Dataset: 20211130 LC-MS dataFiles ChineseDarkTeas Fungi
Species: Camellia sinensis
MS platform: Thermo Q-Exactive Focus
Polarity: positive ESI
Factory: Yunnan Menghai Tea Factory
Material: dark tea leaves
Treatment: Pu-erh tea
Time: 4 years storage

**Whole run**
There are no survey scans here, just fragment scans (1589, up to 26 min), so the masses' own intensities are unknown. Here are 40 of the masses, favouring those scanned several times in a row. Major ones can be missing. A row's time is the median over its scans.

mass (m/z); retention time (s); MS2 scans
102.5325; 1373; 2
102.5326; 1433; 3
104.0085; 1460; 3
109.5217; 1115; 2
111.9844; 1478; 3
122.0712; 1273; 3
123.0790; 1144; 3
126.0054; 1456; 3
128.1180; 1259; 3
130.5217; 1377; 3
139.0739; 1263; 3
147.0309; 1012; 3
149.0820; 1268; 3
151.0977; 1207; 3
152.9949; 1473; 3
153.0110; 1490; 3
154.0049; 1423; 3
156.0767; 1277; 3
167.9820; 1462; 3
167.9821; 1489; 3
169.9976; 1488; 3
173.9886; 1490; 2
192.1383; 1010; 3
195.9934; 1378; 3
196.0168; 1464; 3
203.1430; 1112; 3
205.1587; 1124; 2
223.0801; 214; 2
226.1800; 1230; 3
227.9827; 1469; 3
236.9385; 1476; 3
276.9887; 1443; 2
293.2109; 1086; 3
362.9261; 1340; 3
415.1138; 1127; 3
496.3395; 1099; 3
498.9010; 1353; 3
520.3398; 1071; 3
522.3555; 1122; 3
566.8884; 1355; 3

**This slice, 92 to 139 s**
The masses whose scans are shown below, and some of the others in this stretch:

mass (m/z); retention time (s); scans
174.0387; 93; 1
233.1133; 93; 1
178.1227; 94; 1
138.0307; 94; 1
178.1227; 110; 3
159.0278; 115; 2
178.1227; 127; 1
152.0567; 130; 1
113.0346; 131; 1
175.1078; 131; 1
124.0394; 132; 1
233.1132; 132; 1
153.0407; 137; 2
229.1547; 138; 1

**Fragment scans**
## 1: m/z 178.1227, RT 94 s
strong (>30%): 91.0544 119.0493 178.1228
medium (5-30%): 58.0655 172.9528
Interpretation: Composition C11H16NO+; not identified further. (p = 1.00).
Candidates for C11H16NO [M]+, with the chance of each: 0.34 (3-formylphenyl)methyl-trimethylazanium, C[N+](C)(C)Cc1cccc(C=O)c1 | 0.27 (2-formylphenyl)methyl-trimethylazanium, C[N+](C)(C)Cc1ccccc1C=O | 0.16 trimethyl(phenacyl)azanium, C[N+](C)(C)CC(=O)c1ccccc1 | 0.04 (4-formylphenyl)methyl-trimethylazanium, C[N+](C)(C)Cc1ccc(C=O)cc1 | 0.19 none of these
Fragment ions: 178.1228: precursor | 119.0493: C8H7O+ (loss of C3H9N) | 91.0544: C7H7+ (loss of C4H9NO) | 58.0655: C3H8N+

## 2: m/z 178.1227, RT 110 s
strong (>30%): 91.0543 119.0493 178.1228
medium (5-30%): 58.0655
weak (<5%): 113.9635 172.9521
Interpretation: Composition C11H16NO+; not identified further. (p = 1.00).
Candidates for C11H16NO [M]+, with the chance of each: 0.34 (3-formylphenyl)methyl-trimethylazanium, C[N+](C)(C)Cc1cccc(C=O)c1 | 0.27 (2-formylphenyl)methyl-trimethylazanium, C[N+](C)(C)Cc1ccccc1C=O | 0.16 trimethyl(phenacyl)azanium, C[N+](C)(C)CC(=O)c1ccccc1 | 0.04 (4-formylphenyl)methyl-trimethylazanium, C[N+](C)(C)Cc1ccc(C=O)cc1 | 0.19 none of these
Fragment ions: 178.1228: precursor | 119.0493: C8H7O+ (loss of C3H9N) | 91.0543: C7H7+ (loss of C4H9NO) | 58.0655: C3H8N+

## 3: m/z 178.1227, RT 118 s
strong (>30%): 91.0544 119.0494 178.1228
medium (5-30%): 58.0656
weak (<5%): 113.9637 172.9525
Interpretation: Composition C11H16NO+; not identified further. (p = 1.00).
Candidates for C11H16NO [M]+, with the chance of each: 0.34 (3-formylphenyl)methyl-trimethylazanium, C[N+](C)(C)Cc1cccc(C=O)c1 | 0.27 (2-formylphenyl)methyl-trimethylazanium, C[N+](C)(C)Cc1ccccc1C=O | 0.16 trimethyl(phenacyl)azanium, C[N+](C)(C)CC(=O)c1ccccc1 | 0.04 (4-formylphenyl)methyl-trimethylazanium, C[N+](C)(C)Cc1ccc(C=O)cc1 | 0.19 none of these
Fragment ions: 178.1228: precursor | 119.0494: C8H7O+ (loss of C3H9N) | 91.0544: C7H7+ (loss of C4H9NO) | 58.0656: C3H8N+

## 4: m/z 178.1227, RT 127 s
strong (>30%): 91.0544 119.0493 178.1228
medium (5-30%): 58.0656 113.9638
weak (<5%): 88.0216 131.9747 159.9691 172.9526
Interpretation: Composition C11H16NO+; not identified further. (p = 1.00).
Candidates for C11H16NO [M]+, with the chance of each: 0.34 (3-formylphenyl)methyl-trimethylazanium, C[N+](C)(C)Cc1cccc(C=O)c1 | 0.27 (2-formylphenyl)methyl-trimethylazanium, C[N+](C)(C)Cc1ccccc1C=O | 0.16 trimethyl(phenacyl)azanium, C[N+](C)(C)CC(=O)c1ccccc1 | 0.04 (4-formylphenyl)methyl-trimethylazanium, C[N+](C)(C)Cc1ccc(C=O)cc1 | 0.19 none of these
Fragment ions: 178.1228: precursor | 119.0493: C8H7O+ (loss of C3H9N) | 91.0544: C7H7+ (loss of C4H9NO) | 58.0656: C3H8N+

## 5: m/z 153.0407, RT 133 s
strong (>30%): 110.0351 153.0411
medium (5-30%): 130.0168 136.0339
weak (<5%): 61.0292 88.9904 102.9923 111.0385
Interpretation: Ion C5H5N4O2+, likely [M+H]+ of C5H4N4O2; structure open. (p = 0.91).
Candidates for C5H4N4O2 [M+H]+, with the chance of each: 0.22 1-hydroxy-7H-purin-8-one, O=c1nc2ncn(O)cc-2[nH]1 | 0.08 Oxypurinol, O=c1nc2[nH][nH]cc-2c(=O)[nH]1 | 0.70 none of these
Fragment ions: 153.0411: precursor | 110.0351: C4H4N3O+ (loss of HNCO)

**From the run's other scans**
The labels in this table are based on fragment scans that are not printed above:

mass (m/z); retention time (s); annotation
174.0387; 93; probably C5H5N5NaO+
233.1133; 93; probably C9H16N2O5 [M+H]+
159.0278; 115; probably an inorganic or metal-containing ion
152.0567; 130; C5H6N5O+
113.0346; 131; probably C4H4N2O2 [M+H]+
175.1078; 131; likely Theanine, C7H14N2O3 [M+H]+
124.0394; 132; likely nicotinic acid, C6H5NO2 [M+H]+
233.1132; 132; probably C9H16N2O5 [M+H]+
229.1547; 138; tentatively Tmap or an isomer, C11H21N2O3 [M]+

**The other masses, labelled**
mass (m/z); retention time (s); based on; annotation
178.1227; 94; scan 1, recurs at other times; C11H16NO+ (perhaps background, or a peak's tail)
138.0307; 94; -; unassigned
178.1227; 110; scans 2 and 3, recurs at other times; C11H16NO+ (perhaps background, or a peak's tail)
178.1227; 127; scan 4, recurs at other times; C11H16NO+ (perhaps background, or a peak's tail)
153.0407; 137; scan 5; probably C5H4N4O2 [M+H]+